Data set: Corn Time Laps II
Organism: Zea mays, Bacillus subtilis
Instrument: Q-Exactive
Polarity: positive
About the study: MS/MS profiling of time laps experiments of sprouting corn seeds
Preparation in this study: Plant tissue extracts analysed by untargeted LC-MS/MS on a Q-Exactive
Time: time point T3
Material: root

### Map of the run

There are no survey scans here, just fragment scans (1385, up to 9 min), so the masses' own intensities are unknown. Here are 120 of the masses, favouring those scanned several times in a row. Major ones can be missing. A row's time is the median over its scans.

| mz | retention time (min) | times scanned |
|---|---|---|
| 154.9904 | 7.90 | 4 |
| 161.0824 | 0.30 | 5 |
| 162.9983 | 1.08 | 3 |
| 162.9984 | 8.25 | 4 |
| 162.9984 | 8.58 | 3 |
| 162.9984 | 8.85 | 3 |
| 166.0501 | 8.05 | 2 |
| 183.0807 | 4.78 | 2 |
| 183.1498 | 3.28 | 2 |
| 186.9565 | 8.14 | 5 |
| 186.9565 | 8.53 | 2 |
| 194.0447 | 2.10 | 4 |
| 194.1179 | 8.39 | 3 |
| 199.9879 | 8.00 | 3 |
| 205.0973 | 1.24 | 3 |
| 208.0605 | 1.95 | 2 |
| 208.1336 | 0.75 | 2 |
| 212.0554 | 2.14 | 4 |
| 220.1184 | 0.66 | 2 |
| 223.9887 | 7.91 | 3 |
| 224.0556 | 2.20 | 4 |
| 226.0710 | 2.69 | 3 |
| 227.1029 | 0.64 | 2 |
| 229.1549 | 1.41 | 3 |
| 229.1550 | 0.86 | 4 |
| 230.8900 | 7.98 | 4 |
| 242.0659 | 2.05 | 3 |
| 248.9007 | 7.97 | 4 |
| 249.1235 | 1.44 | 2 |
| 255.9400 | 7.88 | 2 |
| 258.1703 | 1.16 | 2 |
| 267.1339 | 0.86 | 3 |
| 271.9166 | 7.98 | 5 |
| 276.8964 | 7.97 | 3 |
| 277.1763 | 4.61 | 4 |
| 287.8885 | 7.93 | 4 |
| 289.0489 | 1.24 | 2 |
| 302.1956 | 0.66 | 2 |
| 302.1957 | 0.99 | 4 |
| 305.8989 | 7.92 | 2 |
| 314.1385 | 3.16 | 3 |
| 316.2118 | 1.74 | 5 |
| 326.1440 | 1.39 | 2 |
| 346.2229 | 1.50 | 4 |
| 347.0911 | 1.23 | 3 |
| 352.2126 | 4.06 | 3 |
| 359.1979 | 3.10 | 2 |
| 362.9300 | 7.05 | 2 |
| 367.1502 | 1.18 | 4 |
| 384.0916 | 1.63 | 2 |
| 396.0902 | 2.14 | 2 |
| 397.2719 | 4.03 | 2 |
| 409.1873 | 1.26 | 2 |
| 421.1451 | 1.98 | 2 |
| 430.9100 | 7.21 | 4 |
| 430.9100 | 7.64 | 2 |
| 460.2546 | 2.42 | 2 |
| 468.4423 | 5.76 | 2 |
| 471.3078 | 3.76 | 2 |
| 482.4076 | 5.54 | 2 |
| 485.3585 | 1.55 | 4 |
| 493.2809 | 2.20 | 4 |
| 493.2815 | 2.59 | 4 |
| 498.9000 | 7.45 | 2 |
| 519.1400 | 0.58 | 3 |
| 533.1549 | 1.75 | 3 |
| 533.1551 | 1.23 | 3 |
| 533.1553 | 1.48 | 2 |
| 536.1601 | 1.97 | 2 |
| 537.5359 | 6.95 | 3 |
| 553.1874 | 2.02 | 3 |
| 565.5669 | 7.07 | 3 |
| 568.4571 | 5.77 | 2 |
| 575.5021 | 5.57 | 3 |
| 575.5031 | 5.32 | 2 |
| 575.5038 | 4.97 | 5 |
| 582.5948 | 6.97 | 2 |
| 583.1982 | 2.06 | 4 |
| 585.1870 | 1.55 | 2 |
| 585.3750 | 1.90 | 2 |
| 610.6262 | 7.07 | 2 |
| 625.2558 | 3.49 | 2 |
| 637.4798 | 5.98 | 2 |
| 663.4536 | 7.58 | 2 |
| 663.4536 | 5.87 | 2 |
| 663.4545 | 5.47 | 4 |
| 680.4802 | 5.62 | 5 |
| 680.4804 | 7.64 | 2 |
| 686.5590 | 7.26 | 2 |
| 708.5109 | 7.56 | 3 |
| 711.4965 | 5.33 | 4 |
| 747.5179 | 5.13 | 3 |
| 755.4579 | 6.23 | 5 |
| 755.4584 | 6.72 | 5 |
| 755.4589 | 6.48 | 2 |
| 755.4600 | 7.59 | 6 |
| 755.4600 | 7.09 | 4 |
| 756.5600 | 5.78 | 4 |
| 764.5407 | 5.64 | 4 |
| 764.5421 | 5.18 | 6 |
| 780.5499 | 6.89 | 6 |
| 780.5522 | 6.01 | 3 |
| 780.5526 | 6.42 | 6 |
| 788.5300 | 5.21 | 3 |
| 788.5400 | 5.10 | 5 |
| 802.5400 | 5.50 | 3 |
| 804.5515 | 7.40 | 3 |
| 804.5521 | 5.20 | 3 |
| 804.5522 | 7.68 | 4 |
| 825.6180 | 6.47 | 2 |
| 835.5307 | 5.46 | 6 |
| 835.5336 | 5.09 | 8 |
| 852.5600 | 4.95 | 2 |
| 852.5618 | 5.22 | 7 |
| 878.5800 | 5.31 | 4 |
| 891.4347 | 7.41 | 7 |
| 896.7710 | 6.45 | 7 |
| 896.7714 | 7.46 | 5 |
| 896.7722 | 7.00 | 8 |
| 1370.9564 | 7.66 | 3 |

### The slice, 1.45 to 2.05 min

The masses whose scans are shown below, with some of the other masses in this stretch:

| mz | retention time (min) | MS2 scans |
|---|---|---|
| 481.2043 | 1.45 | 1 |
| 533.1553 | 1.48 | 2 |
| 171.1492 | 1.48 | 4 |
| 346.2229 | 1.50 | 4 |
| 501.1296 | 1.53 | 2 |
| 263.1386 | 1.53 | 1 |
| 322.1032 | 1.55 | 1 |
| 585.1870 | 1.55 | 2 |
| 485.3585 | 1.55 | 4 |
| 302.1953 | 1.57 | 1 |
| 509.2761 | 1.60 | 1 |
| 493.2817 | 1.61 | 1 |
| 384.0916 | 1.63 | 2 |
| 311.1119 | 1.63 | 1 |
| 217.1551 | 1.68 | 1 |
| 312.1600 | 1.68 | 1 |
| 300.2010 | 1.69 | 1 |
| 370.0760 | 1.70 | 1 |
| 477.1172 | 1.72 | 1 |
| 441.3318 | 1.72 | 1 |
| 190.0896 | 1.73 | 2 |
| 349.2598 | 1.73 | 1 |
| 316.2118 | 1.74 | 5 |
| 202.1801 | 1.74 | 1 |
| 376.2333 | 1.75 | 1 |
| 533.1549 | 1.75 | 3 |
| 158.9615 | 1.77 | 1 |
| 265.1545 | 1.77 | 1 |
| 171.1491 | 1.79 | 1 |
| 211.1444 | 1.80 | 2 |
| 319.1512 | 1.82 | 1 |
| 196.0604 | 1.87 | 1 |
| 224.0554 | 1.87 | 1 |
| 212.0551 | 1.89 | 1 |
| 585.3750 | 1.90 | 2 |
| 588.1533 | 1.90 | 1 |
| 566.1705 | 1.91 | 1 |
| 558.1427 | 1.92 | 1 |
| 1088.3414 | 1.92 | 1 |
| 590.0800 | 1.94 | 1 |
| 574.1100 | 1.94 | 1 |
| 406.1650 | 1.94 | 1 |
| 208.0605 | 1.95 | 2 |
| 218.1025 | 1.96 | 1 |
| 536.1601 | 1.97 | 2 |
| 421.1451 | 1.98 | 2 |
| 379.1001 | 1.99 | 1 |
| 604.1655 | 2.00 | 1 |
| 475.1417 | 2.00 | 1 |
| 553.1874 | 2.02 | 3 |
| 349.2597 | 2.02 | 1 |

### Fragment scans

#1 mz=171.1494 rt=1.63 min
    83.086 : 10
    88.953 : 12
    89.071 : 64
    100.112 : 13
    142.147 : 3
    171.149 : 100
The ion is C9H19N2O+. May be an in-source fragment. (p = 1.00).
Peak formulas, by exact mass:
83.086 = C6H11+ loss of C3H8N2O
89.071 = C3H9N2O+ loss of C6H10
100.112 = C6H14N+ loss of C3H5NO
171.149 = C9H19N2O+ (precursor)

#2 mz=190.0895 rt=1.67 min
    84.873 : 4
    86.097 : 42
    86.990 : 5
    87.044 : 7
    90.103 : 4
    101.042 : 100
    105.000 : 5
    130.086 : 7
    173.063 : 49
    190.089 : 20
Tentatively 2-(2-methylpropyl)-1,3-thiazolidine-4-carboxylic acid, CC(C)CC1NC(C(=O)O)CS1 (C8H15NO2S, [M+H]+). (p = 0.64). Likely class: Carboxylic acids and derivatives.
Chance of each structure for C8H15NO2S [M+H]+:
2-(2-methylpropyl)-1,3-thiazolidine-4-carboxylic acid, CC(C)CC1NC(C(=O)O)CS1, p=64%
2-butan-2-yl-1,3-thiazolidine-4-carboxylic acid, CCC(C)C1NC(C(=O)O)CS1, p=5%
not listed, p=31%
Peak formulas, by exact mass:
86.097 = C5H12N+
86.990 = C3H3OS+
87.044 = C4H7O2+
101.042 = C5H9S+ loss of C3H7NO2
105.000 = C3H5O2S+ loss of C5H11N
130.086 = C6H12NO2+ loss of C2H4S
173.063 = C8H13O2S+ loss of NH3
190.089 = C8H16NO2S+ (precursor)

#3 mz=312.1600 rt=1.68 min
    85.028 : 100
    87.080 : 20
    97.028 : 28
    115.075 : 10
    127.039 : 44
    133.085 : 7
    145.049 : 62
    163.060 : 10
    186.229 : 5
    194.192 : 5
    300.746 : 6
Low-mass fragments fit 97.028 C5H5O2+, 85.028 C4H5O2+.

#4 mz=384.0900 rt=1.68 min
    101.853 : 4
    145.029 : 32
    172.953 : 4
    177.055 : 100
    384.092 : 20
Best ion formula, uncertain: C20H18NO5S+. (p = 0.58).
Peak formulas, by exact mass:
145.029 = C9H5O2+
177.055 = C10H9O3+
384.092 = C20H18NO5S+ (precursor)

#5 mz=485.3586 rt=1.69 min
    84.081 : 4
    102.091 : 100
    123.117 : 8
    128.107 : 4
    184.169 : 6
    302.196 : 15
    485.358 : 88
[M+H]+ of C26H48N2O6, probably CC1(C)CC(OC(=O)CCC(=O)OC2CC(C)(C)N(CCO)C(C)(C)C2)CC(C)(C)N1CCO. (p = 0.72). Likely class: Piperidines.
Chance of each structure for C26H48N2O6 [M+H]+:
CC1(C)CC(OC(=O)CCC(=O)OC2CC(C)(C)N(CCO)C(C)(C)C2)CC(C)(C)N1CCO, p=72%
CCON1C(C)(C)CC(OC(=O)CCC(=O)OC2CC(C)(C)N(OCC)C(C)(C)C2)CC1(C)C, p=4%
not listed, p=24%
Peak formulas, by exact mass:
84.081 = C5H10N+ tetrahydropyridinium (piperidine type)
102.091 = C5H12NO+
123.117 = C9H15+
184.169 = C11H22NO+ from *C1CC(C)(C)N(CCO)C(C)(C)C1
302.196 = C15H28NO5+ from *OC(=O)CCC(=O)OC1CC(C)(C)N(CCO)C(C)(C)C1
485.358 = C26H49N2O6+ (precursor)

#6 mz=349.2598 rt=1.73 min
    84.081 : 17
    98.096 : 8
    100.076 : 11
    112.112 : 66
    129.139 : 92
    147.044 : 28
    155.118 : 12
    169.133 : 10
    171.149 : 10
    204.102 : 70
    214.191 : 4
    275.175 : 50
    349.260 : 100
Best ion formula, uncertain: C19H33N4O2+. (p = 0.61).
Chance of each structure for C19H32N4O2 [M+H]+:
8-(4-hydroxyphenyl)-1,5,9,13-tetrazacycloheptadecan-6-one, OC1=NCCCNCCCCNCCCNC(c2ccc(O)cc2)C1 (in silico), p=9%
8-(3-hydroxyphenyl)-1,5,9,13-tetrazacycloheptadecan-6-one, O=C1CC(c2cccc(O)c2)NCCCNCCCCNCCCN1, p=4%
NCCCNCCCCNCCCNC(=O)C=Cc1ccc(O)cc1 (in silico), p=3%
not listed, p=84%
Peak formulas, by exact mass:
84.081 = C5H10N+
98.096 = C6H12N+
100.076 = C5H10NO+
112.112 = C7H14N+
129.139 = C7H17N2+
147.044 = C9H7O2+
155.118 = C8H15N2O+
169.133 = C9H17N2O+
171.149 = C9H19N2O+
204.102 = C12H14NO2+
214.191 = C11H24N3O+
275.175 = C16H23N2O2+ loss of C3H10N2
349.260 = C19H33N4O2+ (precursor)

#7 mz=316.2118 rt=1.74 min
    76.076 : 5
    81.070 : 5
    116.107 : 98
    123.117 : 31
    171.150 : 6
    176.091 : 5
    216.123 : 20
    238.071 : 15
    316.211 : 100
Likely formula C16H29NO5 ([M+H]+, ion C16H30NO5+). (p = 0.86).
Peak formulas, by exact mass:
76.076 = C3H10NO+
81.070 = C6H9+
116.107 = C6H14NO+
123.117 = C9H15+
176.091 = C7H14NO4+
216.123 = C10H18NO4+
316.211 = C16H30NO5+ (precursor)

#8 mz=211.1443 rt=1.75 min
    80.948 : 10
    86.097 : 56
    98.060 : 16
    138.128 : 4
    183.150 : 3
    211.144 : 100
[M+H]+ of C11H18N2O2; a weak lead is Cyclo(proline-leucine), CC(C)CC1NC(=O)C2CCCN2C1=O or something close to it. (p = 0.53). Likely class: Carboxylic acids and derivatives.
Chance of each structure for C11H18N2O2 [M+H]+:
Cyclo(proline-leucine), CC(C)CC1NC(=O)C2CCCN2C1=O, p=44%
not listed, p=56%
Peak formulas, by exact mass:
86.097 = C5H12N+
98.060 = C5H8NO+
138.128 = C9H16N+ loss of C2H3NO2
183.150 = C10H19N2O+ loss of CO
211.144 = C11H19N2O2+ (precursor)

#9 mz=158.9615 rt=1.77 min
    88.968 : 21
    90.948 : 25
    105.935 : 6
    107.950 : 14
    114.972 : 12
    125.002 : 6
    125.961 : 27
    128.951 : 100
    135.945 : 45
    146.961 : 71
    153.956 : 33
Likely salt cluster ion. (p = 0.80)

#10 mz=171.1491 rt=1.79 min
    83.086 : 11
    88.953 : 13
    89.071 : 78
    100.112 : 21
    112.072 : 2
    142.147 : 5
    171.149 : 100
Likely formula C9H18N2O ([M+H]+, ion C9H19N2O+). (p = 0.93).
Chance of each structure for C9H18N2O [M+H]+:
2-amino-N-cyclohexylpropanamide, CC(N)C(=O)NC1CCCCC1, p=4%
2-(methylamino)-N-(1-methylcyclopentyl)acetamide, CNCC(=O)NC1(C)CCCC1, p=4%
1-Cyclohexyl-3-ethylurea, CCNC(=O)NC1CCCCC1, p=4%
not listed, p=88%
Peak formulas, by exact mass:
83.086 = C6H11+ loss of C3H8N2O
89.071 = C3H9N2O+ loss of C6H10
100.112 = C6H14N+ loss of C3H5NO
171.149 = C9H19N2O+ (precursor)

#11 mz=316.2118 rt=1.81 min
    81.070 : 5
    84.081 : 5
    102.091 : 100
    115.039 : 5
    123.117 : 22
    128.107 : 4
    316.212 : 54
Likely formula C16H29NO5 ([M+H]+, ion C16H30NO5+). (p = 0.91). Likely class: Fatty Acyls.
Chance of each structure for C16H29NO5 [M+H]+:
COC(=O)CCC(=O)OCCN1C(C)(C)CC(O)CC1(C)C, p=11%
CC1(C)CC(OC(=O)CCCC(=O)O)CC(C)(C)N1CCO (in silico), p=3%
COC(=O)CCC(=O)OC1CC(C)(C)N(CCO)C(C)(C)C1 (in silico), p=3%
not listed, p=83%
Peak formulas, by exact mass:
81.070 = C6H9+
84.081 = C5H10N+
102.091 = C5H12NO+
115.039 = C5H7O3+
123.117 = C9H15+
128.107 = C7H14NO+
316.212 = C16H30NO5+ (precursor)

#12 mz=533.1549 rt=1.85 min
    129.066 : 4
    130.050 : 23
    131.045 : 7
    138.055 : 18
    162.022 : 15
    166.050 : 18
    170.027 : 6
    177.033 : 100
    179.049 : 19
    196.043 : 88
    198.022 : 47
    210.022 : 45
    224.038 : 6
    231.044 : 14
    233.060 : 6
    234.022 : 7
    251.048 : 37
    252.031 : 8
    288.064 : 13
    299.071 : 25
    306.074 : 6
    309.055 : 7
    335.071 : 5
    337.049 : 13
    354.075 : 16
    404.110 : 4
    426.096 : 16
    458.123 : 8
Likely formula C20H28N4O11S ([M+H]+, ion C20H29N4O11S+). (p = 0.80). Likely class: Carboxylic acids and derivatives.
Peak formulas, by exact mass:
129.066 = C5H9N2O2+
130.050 = C5H8NO3+
131.045 = C4H7N2O3+
138.055 = C7H8NO2+
162.022 = C5H8NO3S+
166.050 = C8H8NO3+
170.027 = C7H8NO2S+
196.043 = C9H10NO2S+
198.022 = C8H8NO3S+
210.022 = C9H8NO3S+
224.038 = C10H10NO3S+
234.022 = C11H8NO3S+
309.055 = C13H13N2O5S+
337.049 = C14H13N2O6S+
354.075 = C14H16N3O6S+
426.096 = C17H20N3O8S+
458.123 = C18H24N3O9S+ loss of C2H5NO2

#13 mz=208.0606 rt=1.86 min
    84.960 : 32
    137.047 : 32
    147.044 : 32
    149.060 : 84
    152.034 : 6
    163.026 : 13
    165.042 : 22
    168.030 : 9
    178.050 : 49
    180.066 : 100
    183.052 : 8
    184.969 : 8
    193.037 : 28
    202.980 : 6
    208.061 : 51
Best ion formula, uncertain: C10H10NO4+. (p = 0.64).
Peak formulas, by exact mass:
137.047 = C7H7NO2+•
147.044 = C9H7O2+ loss of CH3NO2
149.060 = C9H9O2+ loss of CHNO2
152.034 = C7H6NO3+ loss of C3H4O
163.026 = C8H5NO3+•
165.042 = C8H7NO3+•
168.030 = C7H6NO4+ loss of C3H4
178.050 = C9H8NO3+ loss of CH2O
180.066 = C9H10NO3+ loss of CO
193.037 = C9H7NO4+•
208.061 = C10H10NO4+ (precursor)

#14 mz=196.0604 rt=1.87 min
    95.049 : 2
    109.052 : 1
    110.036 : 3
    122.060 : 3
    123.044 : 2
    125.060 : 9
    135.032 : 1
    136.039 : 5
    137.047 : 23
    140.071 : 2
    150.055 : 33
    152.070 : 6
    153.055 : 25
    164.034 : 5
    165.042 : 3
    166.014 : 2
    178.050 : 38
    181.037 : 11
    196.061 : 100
The ion is C9H10NO4+. (p = 1.00).
Peak formulas, by exact mass:
95.049 = C6H7O+
122.060 = C7H8NO+ loss of C2H2O3
123.044 = C7H7O2+ loss of C2H3NO2
125.060 = C7H9O2+ loss of C2HNO2
136.039 = C7H6NO2+ loss of C2H4O2
137.047 = C7H7NO2+•
140.071 = C7H10NO2+ loss of C2O2
150.055 = C8H8NO2+ loss of CH2O2
152.070 = C8H10NO2+ loss of CO2
153.055 = C8H9O3+ loss of HNCO
164.034 = C8H6NO3+ loss of CH4O
166.014 = C7H4NO4+ loss of C2H6
178.050 = C9H8NO3+ loss of H2O
181.037 = C8H7NO4+•
196.061 = C9H10NO4+ (precursor)

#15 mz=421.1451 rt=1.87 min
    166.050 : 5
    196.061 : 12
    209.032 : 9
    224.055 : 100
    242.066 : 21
Likely formula C16H21NO11 ([M+NH4]+, ion C16H25N2O11+). (p = 0.99).
Peak formulas, by exact mass:
166.050 = C8H8NO3+
196.061 = C9H10NO4+
224.055 = C10H10NO5+
242.066 = C10H12NO6+

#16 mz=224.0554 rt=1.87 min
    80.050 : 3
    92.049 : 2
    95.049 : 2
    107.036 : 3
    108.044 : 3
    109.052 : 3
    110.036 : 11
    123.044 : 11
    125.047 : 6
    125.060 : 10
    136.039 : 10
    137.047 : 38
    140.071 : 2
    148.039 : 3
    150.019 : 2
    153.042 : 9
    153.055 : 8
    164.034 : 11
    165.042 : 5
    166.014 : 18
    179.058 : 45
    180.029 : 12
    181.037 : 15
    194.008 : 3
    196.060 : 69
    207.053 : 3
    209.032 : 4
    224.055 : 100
The ion is C10H10NO5+. (p = 1.00).
Peak formulas, by exact mass:
110.036 = C6H6O2+•
123.044 = C7H7O2+
125.060 = C7H9O2+ loss of C3HNO3
136.039 = C7H6NO2+ loss of C3H4O3
137.047 = C7H7NO2+•
148.039 = C8H6NO2+ loss of C2H4O3
153.042 = C7H7NO3+•
153.055 = C8H9O3+ loss of C2HNO2
164.034 = C8H6NO3+ loss of C2H4O2
166.014 = C7H4NO4+ loss of C3H6O
179.058 = C9H9NO3+•
180.029 = C8H6NO4+ loss of C2H4O
181.037 = C8H7NO4+•
196.060 = C9H10NO4+ loss of CO
224.055 = C10H10NO5+ (precursor)

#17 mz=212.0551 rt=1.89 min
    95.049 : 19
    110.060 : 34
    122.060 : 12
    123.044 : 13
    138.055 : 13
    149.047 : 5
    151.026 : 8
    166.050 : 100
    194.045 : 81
The ion is C9H10NO5+. (p = 1.00). Likely class: Benzoxazines.
Peak formulas, by exact mass:
95.049 = C6H7O+
110.060 = C6H8NO+
122.060 = C7H8NO+ loss of C2H2O4
123.044 = C7H7O2+ loss of C2H3NO3
138.055 = C7H8NO2+ loss of C2H2O3
166.050 = C8H8NO3+ loss of CH2O2
194.045 = C9H8NO4+ loss of H2O

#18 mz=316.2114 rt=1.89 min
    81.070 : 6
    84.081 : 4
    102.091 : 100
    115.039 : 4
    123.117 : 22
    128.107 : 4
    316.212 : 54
Likely formula C16H29NO5 ([M+H]+, ion C16H30NO5+). (p = 0.91). Likely class: Fatty Acyls.
Chance of each structure for C16H29NO5 [M+H]+:
COC(=O)CCC(=O)OCCN1C(C)(C)CC(O)CC1(C)C, p=11%
CC1(C)CC(OC(=O)CCCC(=O)O)CC(C)(C)N1CCO (in silico), p=3%
COC(=O)CCC(=O)OC1CC(C)(C)N(CCO)C(C)(C)C1 (in silico), p=3%
not listed, p=83%
Peak formulas, by exact mass:
81.070 = C6H9+
84.081 = C5H10N+
102.091 = C5H12NO+
115.039 = C5H7O3+
123.117 = C9H15+
316.212 = C16H30NO5+ (precursor)

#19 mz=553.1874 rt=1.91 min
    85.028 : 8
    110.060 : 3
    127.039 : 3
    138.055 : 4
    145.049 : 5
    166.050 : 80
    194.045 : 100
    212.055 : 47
[M+NH4]+ of C21H29NO15; a weak lead is DIBOA dihexose, COc1ccc2c(c1)OC(OC1OC(CO)C(O)C(OC3OC(CO)C(O)C(O)C3O)C1O)C(=O)N2O or something close to it. (p = 0.53). Likely class: Benzoxazines.
Chance of each structure for C21H29NO15 [M+NH4]+:
DIBOA dihexose, COc1ccc2c(c1)OC(OC1OC(CO)C(O)C(OC3OC(CO)C(O)C(O)C3O)C1O)C(=O)N2O, p=26%
COc1ccc2c(c1)OC(OC1OC(CO)C(O)C(O)C1O)C(=O)N2OC1OC(CO)C(O)C(O)C1O, p=13%
COc1ccc2c(c1)OC(OC1OC(COC3OC(CO)C(O)C(O)C3O)C(O)C(O)C1O)C(=O)N2O (in silico), p=5%
COc1ccc2c(c1)OC(OC1OC(CO)C(OC3OC(CO)C(O)C(O)C3O)C(O)C1O)C(=O)N2O (in silico), p=3%
DIMBOA + O-Hex-Hex, COc1ccc2c(c1)OC(OC1OC(CO)C(O)C(O)C1OC1OC(CO)C(O)C(O)C1O)C(=O)N2O (in silico), p=3%
not listed, p=50%
Peak formulas, by exact mass:
85.028 = C4H5O2+
145.049 = C6H9O4+
166.050 = C8H8NO3+
194.045 = C9H8NO4+
212.055 = C9H10NO5+

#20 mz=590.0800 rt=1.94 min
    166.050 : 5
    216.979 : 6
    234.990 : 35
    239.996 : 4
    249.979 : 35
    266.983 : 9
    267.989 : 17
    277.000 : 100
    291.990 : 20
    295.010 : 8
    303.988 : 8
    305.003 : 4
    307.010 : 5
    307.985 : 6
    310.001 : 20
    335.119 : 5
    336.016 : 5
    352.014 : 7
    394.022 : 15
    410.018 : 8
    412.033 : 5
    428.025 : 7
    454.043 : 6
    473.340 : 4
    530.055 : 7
Ranked ion formulas (unconfirmed): C17H26N3O16P2+ 0.13.

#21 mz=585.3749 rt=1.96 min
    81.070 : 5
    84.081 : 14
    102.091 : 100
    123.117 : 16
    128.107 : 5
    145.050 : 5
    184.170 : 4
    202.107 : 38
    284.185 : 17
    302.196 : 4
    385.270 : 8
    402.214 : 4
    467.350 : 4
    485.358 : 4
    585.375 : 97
Best ion formula, uncertain: C30H53N2O9+. (p = 0.69).
Chance of each structure for C30H52N2O9 [M+H]+:
CC1(C)CC(OC(=O)CCC(=O)OC2CC(C)(C)N(CCOC(=O)CCC(=O)O)C(C)(C)C2)CC(C)(C)N1CCO (in silico), p=10%
not listed, p=90%
Peak formulas, by exact mass:
81.070 = C6H9+
84.081 = C5H10N+
102.091 = C5H12NO+
123.117 = C9H15+
128.107 = C7H14NO+
145.050 = C6H9O4+
184.170 = C11H22NO+
202.107 = C9H16NO4+
284.185 = C15H26NO4+
385.270 = C20H37N2O5+
402.214 = C19H32NO8+
485.358 = C26H49N2O6+
585.375 = C30H53N2O9+ (precursor)

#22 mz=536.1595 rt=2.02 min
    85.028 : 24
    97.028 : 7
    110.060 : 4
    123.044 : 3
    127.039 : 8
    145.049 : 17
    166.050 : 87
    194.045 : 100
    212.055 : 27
Comes out with scan 19, and the two masses fit one molecule, C21H29NO15, as [M+NH4]+ there and [M+H]+ here. That would make the ion C21H30NO15+.
Peak formulas, by exact mass:
85.028 = C4H5O2+
97.028 = C5H5O2+
127.039 = C6H7O3+
145.049 = C6H9O4+
166.050 = C8H8NO3+
194.045 = C9H8NO4+
212.055 = C9H10NO5+

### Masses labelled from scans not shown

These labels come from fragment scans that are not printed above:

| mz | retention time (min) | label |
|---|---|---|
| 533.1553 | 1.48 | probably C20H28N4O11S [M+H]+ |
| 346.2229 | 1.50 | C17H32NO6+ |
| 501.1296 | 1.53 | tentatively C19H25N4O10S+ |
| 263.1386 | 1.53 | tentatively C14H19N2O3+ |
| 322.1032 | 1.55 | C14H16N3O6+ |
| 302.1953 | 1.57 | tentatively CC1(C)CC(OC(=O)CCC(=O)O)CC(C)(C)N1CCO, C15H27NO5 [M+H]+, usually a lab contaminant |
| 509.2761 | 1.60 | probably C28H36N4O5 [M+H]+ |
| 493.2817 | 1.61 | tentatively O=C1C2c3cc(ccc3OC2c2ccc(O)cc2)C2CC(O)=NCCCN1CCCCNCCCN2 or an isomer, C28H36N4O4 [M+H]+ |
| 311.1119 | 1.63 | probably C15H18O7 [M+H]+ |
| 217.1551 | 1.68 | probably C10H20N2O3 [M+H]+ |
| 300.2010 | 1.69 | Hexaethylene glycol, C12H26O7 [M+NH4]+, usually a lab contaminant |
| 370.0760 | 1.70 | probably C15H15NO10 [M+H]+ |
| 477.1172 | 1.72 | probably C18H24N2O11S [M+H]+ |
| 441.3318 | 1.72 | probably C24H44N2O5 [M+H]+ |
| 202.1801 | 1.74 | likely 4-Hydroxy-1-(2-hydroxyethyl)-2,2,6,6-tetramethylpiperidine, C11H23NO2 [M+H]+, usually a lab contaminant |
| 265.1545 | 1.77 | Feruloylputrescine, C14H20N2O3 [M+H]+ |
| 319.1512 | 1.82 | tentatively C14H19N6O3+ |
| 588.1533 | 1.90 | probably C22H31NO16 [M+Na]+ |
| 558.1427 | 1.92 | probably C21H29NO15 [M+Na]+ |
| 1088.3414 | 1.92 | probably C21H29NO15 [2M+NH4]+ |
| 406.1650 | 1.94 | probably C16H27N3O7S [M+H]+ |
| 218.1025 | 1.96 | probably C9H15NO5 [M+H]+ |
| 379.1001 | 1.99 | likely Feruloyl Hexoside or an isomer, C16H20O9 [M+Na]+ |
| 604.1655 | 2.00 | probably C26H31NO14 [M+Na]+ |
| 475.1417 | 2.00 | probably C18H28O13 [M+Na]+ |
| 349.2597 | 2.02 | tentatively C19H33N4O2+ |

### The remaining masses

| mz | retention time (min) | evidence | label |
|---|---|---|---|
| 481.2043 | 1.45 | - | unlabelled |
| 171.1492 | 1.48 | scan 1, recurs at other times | C9H19N2O+ (perhaps background, or a peak's tail) |
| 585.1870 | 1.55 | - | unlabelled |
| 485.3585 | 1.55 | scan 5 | likely CC1(C)CC(OC(=O)CCC(=O)OC2CC(C)(C)N(CCO)C(C)(C)C2)CC(C)(C)N1CCO, C26H48N2O6 [M+H]+, usually a lab contaminant |
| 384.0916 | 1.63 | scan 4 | tentatively C20H18NO5S+ |
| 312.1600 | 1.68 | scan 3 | unlabelled |
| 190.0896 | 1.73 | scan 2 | tentatively 2-(2-methylpropyl)-1,3-thiazolidine-4-carboxylic acid, C8H15NO2S [M+H]+ |
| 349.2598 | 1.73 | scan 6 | tentatively C19H33N4O2+ |
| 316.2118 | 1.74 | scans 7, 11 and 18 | probably C16H29NO5 [M+H]+ |
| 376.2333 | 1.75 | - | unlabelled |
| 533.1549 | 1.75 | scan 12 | probably C20H28N4O11S [M+H]+ |
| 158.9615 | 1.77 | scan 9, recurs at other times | probably a salt cluster ion (perhaps background, or a peak's tail) |
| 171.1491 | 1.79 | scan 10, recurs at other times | probably C9H18N2O [M+H]+ (perhaps background, or a peak's tail) |
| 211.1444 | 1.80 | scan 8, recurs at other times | tentatively Cyclo(proline-leucine) or an isomer, C11H18N2O2 [M+H]+ (perhaps background, or a peak's tail) |
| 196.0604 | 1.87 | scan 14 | C9H10NO4+ |
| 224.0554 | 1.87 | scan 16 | C10H10NO5+ |
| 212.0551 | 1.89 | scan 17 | C9H10NO5+ |
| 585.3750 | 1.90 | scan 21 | tentatively C30H53N2O9+ |
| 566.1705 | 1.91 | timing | probably [M+H]+ of the molecule that gives 588.1533 (C22H31NO16) |
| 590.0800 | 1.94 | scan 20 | unlabelled |
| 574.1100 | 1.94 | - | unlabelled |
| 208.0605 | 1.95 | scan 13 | tentatively C10H10NO4+ |
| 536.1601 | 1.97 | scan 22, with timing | probably [M+H]+ of the molecule that gives 553.1874 (tentatively DIBOA dihexose or an isomer) |
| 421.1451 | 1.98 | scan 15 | probably C16H21NO11 [M+NH4]+ |
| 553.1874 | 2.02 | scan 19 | tentatively DIBOA dihexose or an isomer, C21H29NO15 [M+NH4]+ |

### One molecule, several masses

- At 1.90 min, 2 masses probably come from one molecule, C22H31NO16: 588.1533 [M+Na]+ and 566.1705 [M+H]+.
- At 2.02 min, 2 masses probably come from one molecule, tentatively DIBOA dihexose or an isomer (C21H29NO15): 553.1874 [M+NH4]+ and 536.1601 [M+H]+.